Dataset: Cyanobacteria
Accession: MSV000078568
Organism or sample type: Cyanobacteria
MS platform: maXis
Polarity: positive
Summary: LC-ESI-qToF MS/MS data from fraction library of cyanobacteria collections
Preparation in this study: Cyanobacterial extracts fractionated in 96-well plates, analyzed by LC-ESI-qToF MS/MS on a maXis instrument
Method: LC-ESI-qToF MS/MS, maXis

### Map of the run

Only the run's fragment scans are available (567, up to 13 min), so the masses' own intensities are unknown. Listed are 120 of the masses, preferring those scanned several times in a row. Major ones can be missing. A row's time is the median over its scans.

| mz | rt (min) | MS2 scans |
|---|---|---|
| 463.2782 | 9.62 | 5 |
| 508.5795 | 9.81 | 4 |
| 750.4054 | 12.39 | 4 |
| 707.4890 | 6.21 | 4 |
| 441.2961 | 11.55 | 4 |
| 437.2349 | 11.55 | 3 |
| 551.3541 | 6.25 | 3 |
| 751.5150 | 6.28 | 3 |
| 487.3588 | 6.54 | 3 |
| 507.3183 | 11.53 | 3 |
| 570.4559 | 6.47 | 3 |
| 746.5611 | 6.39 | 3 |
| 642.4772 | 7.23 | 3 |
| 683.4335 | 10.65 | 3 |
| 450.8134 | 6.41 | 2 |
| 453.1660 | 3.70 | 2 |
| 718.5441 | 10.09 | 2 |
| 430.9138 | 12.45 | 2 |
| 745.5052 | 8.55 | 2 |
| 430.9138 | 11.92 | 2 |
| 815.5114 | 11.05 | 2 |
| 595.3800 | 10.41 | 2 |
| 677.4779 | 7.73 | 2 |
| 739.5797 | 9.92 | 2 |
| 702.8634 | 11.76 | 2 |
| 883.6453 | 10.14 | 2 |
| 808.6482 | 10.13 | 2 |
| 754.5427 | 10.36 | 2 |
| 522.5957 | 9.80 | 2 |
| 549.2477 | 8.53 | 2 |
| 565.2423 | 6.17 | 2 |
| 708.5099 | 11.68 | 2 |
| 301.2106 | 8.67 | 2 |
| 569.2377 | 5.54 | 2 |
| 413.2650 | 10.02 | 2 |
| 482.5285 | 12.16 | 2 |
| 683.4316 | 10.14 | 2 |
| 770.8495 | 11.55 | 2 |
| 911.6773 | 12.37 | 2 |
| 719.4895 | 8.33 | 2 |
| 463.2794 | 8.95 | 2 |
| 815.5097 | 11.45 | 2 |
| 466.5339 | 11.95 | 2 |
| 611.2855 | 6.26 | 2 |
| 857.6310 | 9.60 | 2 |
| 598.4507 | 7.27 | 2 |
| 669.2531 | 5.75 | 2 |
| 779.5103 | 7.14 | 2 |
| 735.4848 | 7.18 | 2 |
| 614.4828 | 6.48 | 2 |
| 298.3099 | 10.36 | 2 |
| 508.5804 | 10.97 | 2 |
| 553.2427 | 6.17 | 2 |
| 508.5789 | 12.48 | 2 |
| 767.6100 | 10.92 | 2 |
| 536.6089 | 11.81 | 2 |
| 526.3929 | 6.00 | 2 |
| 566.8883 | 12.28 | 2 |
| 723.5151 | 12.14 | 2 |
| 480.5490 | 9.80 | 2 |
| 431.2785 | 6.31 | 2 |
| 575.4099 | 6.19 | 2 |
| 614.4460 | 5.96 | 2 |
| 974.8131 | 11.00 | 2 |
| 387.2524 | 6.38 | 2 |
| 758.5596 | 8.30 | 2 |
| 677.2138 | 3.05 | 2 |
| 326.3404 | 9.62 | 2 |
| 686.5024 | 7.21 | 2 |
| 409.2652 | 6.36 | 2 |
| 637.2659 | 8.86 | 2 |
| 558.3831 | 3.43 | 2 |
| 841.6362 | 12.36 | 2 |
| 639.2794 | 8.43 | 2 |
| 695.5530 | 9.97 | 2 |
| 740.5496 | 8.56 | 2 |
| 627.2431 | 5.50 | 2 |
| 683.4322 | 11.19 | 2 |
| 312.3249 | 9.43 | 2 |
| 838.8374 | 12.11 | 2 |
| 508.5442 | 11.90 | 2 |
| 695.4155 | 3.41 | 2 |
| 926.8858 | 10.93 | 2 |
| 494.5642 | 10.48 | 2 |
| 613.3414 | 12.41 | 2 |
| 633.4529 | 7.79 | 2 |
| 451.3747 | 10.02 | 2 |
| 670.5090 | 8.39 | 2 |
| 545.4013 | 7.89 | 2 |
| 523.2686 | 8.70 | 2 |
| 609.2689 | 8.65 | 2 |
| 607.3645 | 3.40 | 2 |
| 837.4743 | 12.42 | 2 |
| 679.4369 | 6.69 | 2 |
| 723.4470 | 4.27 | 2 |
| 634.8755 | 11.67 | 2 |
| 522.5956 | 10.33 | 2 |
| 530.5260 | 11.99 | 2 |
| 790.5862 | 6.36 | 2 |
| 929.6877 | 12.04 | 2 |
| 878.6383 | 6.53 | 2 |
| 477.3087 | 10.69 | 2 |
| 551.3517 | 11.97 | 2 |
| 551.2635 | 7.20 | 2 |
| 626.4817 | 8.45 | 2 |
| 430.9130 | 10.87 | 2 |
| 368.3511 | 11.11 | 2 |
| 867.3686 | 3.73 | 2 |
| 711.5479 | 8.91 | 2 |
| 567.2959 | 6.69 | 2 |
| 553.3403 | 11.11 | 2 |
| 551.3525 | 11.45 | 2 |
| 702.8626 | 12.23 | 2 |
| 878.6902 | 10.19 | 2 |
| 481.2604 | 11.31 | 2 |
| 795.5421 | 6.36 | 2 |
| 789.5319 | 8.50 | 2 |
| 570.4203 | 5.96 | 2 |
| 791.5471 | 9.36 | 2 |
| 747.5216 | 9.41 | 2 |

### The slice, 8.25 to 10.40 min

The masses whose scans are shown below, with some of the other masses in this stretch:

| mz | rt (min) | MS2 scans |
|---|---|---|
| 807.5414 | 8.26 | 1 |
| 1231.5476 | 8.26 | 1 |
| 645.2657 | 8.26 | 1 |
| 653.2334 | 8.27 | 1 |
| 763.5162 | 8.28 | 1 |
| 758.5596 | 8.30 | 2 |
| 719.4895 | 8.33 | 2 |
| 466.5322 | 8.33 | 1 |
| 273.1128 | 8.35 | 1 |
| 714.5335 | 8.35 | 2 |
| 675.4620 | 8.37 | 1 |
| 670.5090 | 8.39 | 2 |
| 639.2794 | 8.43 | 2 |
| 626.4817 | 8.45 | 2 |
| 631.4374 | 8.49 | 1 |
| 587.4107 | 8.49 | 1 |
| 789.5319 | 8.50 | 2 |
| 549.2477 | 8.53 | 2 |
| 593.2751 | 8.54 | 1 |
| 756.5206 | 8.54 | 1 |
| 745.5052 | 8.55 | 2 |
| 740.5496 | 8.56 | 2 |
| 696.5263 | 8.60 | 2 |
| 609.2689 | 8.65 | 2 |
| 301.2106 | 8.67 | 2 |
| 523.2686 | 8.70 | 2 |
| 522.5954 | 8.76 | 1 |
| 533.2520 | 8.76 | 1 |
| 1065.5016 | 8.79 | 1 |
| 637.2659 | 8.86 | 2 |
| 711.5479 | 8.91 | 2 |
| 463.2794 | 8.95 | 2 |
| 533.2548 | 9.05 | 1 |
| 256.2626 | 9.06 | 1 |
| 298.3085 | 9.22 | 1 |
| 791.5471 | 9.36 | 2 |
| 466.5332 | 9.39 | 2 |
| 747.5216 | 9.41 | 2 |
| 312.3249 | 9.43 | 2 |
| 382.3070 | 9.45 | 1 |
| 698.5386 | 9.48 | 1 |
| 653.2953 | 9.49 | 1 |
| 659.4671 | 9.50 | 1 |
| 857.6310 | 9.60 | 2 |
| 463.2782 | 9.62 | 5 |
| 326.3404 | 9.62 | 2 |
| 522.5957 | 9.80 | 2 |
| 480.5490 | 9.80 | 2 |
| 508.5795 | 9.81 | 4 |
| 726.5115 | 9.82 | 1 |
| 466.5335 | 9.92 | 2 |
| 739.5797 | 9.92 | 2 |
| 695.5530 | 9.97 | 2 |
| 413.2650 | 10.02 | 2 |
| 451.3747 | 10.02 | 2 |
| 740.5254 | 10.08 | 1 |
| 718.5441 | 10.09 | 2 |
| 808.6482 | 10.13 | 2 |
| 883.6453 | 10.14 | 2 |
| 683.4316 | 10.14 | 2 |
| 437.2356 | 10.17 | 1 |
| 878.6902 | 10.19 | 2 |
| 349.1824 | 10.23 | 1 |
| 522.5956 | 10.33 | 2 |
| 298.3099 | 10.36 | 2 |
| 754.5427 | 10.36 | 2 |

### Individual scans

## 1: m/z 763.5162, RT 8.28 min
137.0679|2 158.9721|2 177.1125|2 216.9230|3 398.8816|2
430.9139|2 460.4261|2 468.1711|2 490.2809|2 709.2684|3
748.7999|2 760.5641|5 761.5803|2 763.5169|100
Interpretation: Composition C38H76NaO13+; not identified further. Another ion of the same compound would help confirm this.

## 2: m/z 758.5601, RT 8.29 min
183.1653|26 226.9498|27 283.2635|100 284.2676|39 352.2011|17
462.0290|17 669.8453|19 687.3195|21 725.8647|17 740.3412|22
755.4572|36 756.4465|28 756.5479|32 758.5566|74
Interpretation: Composition C38H80NO13+; not identified further. A better scan would help confirm this. Some main peaks are unassigned, so the spectrum may be mixed.

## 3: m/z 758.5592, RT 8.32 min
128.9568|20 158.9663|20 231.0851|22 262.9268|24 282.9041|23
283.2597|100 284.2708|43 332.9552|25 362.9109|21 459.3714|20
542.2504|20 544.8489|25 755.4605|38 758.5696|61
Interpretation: Tentative composition C38H80NO13+. A better scan would help confirm this. Some main peaks are unassigned, so the spectrum may be mixed.

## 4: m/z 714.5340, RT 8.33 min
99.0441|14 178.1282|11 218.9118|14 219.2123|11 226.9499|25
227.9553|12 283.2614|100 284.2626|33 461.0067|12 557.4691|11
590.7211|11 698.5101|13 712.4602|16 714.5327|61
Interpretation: Tentative composition C36H76NO12+. A better scan would help confirm this.

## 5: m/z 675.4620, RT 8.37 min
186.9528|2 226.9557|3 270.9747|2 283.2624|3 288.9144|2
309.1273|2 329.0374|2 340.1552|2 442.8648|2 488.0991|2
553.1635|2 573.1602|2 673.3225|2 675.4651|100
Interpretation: Tentative composition C34H68NaO11+. Another ion of the same compound would help confirm this.

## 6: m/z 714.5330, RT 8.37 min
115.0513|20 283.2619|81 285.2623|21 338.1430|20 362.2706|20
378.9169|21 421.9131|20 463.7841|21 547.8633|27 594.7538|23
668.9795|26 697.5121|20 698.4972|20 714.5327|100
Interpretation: Tentative composition C36H76NO12+. A better scan would help confirm this. Some main peaks are unassigned, so the spectrum may be mixed.

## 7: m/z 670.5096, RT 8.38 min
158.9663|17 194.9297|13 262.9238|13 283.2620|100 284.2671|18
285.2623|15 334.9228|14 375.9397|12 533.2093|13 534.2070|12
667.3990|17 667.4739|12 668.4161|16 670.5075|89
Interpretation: Tentative composition C34H72NO11+. A better scan would help confirm this. Some main peaks are unassigned, so the spectrum may be mixed.

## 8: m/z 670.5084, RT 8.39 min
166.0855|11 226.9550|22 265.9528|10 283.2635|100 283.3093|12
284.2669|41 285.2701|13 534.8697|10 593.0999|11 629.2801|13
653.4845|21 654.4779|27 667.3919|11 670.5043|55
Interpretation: Precursor loses NH3 to 653.4845. Tentative composition C34H72NO11+. (p = 0.88) Likely class: Fatty Acyls. A better scan would help confirm this.

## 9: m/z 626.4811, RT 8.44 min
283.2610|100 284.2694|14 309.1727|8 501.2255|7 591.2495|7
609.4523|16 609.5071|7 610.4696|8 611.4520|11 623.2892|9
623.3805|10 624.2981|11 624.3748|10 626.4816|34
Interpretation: Precursor loses NH3 to 609.4523. Tentatively CCCCCCCCCCCCCCCC(=O)OCCOCCOCCOCCOCCOCCOCCOCCO or a related isomer (C32H64O10, [M+NH4]+). A better scan would help confirm this. (p = 0.63)

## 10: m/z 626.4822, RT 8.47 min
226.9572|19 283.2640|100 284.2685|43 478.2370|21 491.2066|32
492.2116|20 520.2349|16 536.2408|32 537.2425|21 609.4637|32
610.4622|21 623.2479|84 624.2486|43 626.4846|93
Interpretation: Tentative composition C32H68NO10+. A better scan would help confirm this. Some main peaks are unassigned, so the spectrum may be mixed.

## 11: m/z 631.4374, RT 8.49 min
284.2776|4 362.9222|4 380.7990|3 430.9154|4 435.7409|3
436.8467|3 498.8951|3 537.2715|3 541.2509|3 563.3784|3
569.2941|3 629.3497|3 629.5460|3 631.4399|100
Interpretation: Comes out with scan 9, and the two masses fit one molecule, C32H64O10, as [M+NH4]+ there and [M+Na]+ here. That would make the ion C32H64NaO10+.

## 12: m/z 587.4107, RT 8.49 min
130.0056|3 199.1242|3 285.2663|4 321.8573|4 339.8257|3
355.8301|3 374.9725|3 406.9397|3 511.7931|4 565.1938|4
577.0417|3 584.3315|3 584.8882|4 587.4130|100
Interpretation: Tentative composition C30H60NaO9+. Another ion of the same compound would help confirm this.

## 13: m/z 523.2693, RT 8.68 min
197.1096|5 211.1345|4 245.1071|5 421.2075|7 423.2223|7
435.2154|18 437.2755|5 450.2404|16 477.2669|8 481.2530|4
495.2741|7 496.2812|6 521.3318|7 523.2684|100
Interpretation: Precursor loses CO to 495.2741, CH2O2 to 477.2669. Ion C32H35N4O3+, likely [M+H]+ of C32H34N4O3; structure open. (p = 0.77) Likely class: Tetrapyrroles and derivatives. A better scan would help confirm this.

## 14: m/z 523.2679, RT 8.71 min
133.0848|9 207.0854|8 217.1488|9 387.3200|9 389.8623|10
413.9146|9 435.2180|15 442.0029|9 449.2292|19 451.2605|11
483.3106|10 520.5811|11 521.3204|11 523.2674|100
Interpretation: Tentative composition C32H35N4O3+. A better scan would help confirm this.

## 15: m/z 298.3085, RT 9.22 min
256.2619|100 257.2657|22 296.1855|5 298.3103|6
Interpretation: Precursor loses C3H6 to 256.2619. Tentative composition C19H40NO+. A better scan would help confirm this. (p = 0.60).
Candidates for C19H39NO [M+H]+, with the chance of each: Palmitoylisopropylamide, CCCCCCCCCCCCCCCC(=O)NC(C)C: 0.24 | none of these: 0.76

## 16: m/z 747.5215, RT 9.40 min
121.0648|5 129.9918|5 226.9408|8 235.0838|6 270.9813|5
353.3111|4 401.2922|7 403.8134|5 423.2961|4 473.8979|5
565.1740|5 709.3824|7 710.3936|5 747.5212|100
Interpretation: Tentative composition C38H76NaO12+. Another ion of the same compound would help confirm this.

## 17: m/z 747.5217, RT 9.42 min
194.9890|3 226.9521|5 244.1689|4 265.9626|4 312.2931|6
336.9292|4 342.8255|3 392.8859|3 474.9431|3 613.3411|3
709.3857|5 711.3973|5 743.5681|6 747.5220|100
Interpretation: Tentative composition C38H76NaO12+. Another ion of the same compound would help confirm this.

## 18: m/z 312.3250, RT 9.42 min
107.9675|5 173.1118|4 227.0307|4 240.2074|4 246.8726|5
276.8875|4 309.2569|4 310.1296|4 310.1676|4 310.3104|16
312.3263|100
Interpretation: Tentative composition C20H42NO+. A better scan would help confirm this.

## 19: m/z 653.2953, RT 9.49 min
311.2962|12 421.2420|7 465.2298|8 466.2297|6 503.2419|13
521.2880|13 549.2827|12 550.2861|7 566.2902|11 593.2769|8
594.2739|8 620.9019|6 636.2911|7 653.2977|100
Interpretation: Precursor loses C2H4O2 to 593.2769. Tentative composition C37H41N4O7+. A better scan would help confirm this. (p = 0.70)

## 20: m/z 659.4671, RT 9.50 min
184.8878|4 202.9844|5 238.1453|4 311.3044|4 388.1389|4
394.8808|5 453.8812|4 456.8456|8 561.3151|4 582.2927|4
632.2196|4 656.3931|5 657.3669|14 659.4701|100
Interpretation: Tentative composition C34H68NaO10+. Another ion of the same compound would help confirm this.

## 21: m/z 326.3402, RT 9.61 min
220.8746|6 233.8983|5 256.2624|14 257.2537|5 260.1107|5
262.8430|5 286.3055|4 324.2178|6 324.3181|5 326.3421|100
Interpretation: Composition C21H44NO+; not identified further. A better scan would help confirm this.

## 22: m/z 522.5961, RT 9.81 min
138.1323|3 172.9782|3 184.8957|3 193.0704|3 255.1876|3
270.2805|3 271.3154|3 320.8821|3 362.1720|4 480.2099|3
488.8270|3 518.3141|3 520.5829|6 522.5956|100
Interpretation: Tentative composition C36H76N+.

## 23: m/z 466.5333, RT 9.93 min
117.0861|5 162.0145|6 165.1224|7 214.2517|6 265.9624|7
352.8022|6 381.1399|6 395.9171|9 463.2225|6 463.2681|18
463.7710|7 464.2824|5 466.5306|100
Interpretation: Tentative composition C32H68N+. A better scan would help confirm this.

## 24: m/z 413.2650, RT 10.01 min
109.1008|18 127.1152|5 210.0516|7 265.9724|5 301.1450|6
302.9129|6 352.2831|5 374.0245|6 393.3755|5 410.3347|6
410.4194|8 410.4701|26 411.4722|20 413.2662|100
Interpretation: Tentative composition C24H38NaO4+. A better scan would help confirm this.

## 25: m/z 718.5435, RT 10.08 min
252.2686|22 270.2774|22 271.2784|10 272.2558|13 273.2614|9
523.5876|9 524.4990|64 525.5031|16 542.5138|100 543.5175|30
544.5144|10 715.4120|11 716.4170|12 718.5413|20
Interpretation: Precursor loses C6H8O6 to 542.5138. Tentatively CCCCCCCCCCCCCCCC(O)C(COC1OC(C(=O)O)C(O)C(O)C1O)NC(=O)C(O)CCCCCCCCCCCCC or a related isomer (C39H75NO10, [M+H]+). A better scan would help confirm this. (p = 0.51).
Candidates for C39H75NO10 [M+H]+, with the chance of each: CCCCCCCCCCCCCCCC(O)C(COC1OC(C(=O)O)C(O)C(O)C1O)NC(=O)C(O)CCCCCCCCCCCCC: 0.29 | CCCCCCCCCCCCCCCC(O)C(=O)NC(COC1OC(C(=O)O)C(O)C(O)C1O)C(O)CCCCCCCCCCCCC (in silico): 0.04 | none of these: 0.67

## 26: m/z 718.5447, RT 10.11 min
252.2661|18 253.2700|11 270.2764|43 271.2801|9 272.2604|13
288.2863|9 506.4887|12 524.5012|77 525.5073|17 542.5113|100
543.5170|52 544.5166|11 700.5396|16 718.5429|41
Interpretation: Precursor loses C6H8O6 to 542.5113. Ion C39H76NO10+, likely [M+H]+ of C39H75NO10; structure open. A better scan would help confirm this. (p = 0.72).
Candidates for C39H75NO10 [M+H]+, with the chance of each: CCCCCCCCCCCCCCCC(O)C(COC1OC(C(=O)O)C(O)C(O)C1O)NC(=O)C(O)CCCCCCCCCCCCC: 0.26 | CCCCCCCCCCCCCCCC(O)C(=O)NC(COC1OC(C(=O)O)C(O)C(O)C1O)C(O)CCCCCCCCCCCCC (in silico): 0.04 | none of these: 0.70

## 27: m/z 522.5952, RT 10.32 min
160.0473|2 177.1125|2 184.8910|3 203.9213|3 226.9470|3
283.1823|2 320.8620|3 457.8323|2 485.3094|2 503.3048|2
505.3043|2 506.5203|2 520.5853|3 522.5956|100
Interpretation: Tentative composition C36H76N+. A better scan would help confirm this.

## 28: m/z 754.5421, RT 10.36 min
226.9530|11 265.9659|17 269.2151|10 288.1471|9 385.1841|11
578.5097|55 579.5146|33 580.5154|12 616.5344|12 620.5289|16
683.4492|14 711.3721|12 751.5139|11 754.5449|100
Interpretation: Precursor loses C6H8O6 to 578.5097. Tentative composition C40H78NNaO8P+. Another ion of the same compound would help confirm this.

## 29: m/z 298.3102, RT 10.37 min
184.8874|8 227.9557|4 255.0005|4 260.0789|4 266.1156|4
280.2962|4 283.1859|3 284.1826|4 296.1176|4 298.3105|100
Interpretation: Tentative composition C19H40NO+. A better scan would help confirm this.

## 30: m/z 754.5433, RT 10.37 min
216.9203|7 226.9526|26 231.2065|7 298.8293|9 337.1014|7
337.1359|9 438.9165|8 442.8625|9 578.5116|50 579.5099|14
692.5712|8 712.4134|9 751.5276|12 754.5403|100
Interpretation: Precursor loses C6H8O6 to 578.5116. Tentative composition C40H78NNaO8P+. Another ion of the same compound would help confirm this.

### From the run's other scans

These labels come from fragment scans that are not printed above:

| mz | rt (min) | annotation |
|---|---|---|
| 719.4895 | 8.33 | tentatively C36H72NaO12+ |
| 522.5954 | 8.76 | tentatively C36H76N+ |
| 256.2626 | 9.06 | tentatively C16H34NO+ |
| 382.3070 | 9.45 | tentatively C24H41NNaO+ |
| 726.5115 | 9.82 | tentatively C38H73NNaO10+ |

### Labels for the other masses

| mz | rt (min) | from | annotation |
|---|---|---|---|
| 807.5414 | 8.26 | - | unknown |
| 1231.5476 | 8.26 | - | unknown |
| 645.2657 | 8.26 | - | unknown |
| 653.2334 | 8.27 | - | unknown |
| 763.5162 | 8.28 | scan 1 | probably C38H76NaO13+ |
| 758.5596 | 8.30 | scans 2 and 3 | probably C38H80NO13+ (the spectrum may be mixed) |
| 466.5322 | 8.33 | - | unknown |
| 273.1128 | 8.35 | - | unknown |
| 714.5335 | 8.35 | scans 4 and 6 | tentatively C36H76NO12+ |
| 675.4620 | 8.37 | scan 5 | tentatively C34H68NaO11+ |
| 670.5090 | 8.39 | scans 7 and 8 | tentatively C34H72NO11+ (the spectrum may be mixed) |
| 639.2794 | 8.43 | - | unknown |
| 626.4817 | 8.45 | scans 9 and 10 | tentatively CCCCCCCCCCCCCCCC(=O)OCCOCCOCCOCCOCCOCCOCCOCCO or an isomer, C32H64O10 [M+NH4]+, usually a lab contaminant |
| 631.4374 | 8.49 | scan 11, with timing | probably [M+Na]+ of the molecule that gives 626.4817 (C32H64O10), usually a lab contaminant |
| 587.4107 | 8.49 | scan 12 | tentatively C30H60NaO9+ |
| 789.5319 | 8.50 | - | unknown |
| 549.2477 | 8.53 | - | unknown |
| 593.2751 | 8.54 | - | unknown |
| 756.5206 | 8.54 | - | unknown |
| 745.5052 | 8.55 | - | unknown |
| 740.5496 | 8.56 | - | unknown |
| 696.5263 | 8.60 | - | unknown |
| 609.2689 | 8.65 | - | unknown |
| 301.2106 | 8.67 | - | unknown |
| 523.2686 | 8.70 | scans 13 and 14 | probably C32H34N4O3 [M+H]+ |
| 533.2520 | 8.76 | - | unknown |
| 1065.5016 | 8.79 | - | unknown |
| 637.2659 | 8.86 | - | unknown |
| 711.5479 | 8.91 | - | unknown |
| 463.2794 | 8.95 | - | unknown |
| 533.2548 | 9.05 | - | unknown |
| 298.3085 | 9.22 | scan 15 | tentatively C19H40NO+ |
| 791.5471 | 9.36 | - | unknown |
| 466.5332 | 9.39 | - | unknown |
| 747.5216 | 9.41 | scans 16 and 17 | tentatively C38H76NaO12+ |
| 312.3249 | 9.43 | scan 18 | tentatively C20H42NO+ |
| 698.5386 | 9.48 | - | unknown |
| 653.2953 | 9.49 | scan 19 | tentatively C37H41N4O7+ |
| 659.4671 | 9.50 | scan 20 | tentatively C34H68NaO10+ |
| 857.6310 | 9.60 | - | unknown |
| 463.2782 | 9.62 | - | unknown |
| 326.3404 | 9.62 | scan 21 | probably C21H44NO+ |
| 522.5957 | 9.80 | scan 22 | tentatively C36H76N+ |
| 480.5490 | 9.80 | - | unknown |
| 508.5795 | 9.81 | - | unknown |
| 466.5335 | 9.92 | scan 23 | tentatively C32H68N+ |
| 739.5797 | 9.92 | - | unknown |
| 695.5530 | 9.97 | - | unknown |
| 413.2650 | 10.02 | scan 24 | tentatively C24H38NaO4+ |
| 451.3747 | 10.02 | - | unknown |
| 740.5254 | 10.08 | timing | probably [M+Na]+ of the molecule that gives 718.5441 (C39H75NO10) |
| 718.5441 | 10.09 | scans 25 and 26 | tentatively CCCCCCCCCCCCCCCC(O)C(COC1OC(C(=O)O)C(O)C(O)C1O)NC(=O)C(O)CCCCCCCCCCCCC or an isomer, C39H75NO10 [M+H]+ |
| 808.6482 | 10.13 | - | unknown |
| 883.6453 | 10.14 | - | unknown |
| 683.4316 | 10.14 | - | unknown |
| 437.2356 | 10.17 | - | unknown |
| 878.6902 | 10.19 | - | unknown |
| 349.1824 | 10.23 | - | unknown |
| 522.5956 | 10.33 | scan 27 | tentatively C36H76N+ |
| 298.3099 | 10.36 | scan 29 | tentatively C19H40NO+ |
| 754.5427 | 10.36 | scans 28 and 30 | tentatively C40H78NNaO8P+ |

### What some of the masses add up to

- At 8.45 min, 2 masses probably come from one molecule, tentatively CCCCCCCCCCCCCCCC(=O)OCCOCCOCCOCCOCCOCCOCCOCCO or an isomer (C32H64O10), usually a lab contaminant: 626.4817 [M+NH4]+ and 631.4374 [M+Na]+.
- At 10.09 min, 2 masses probably come from one molecule, tentatively CCCCCCCCCCCCCCCC(O)C(COC1OC(C(=O)O)C(O)C(O)C1O)NC(=O)C(O)CCCCCCCCCCCCC or an isomer (C39H75NO10): 718.5441 [M+H]+ and 740.5254 [M+Na]+.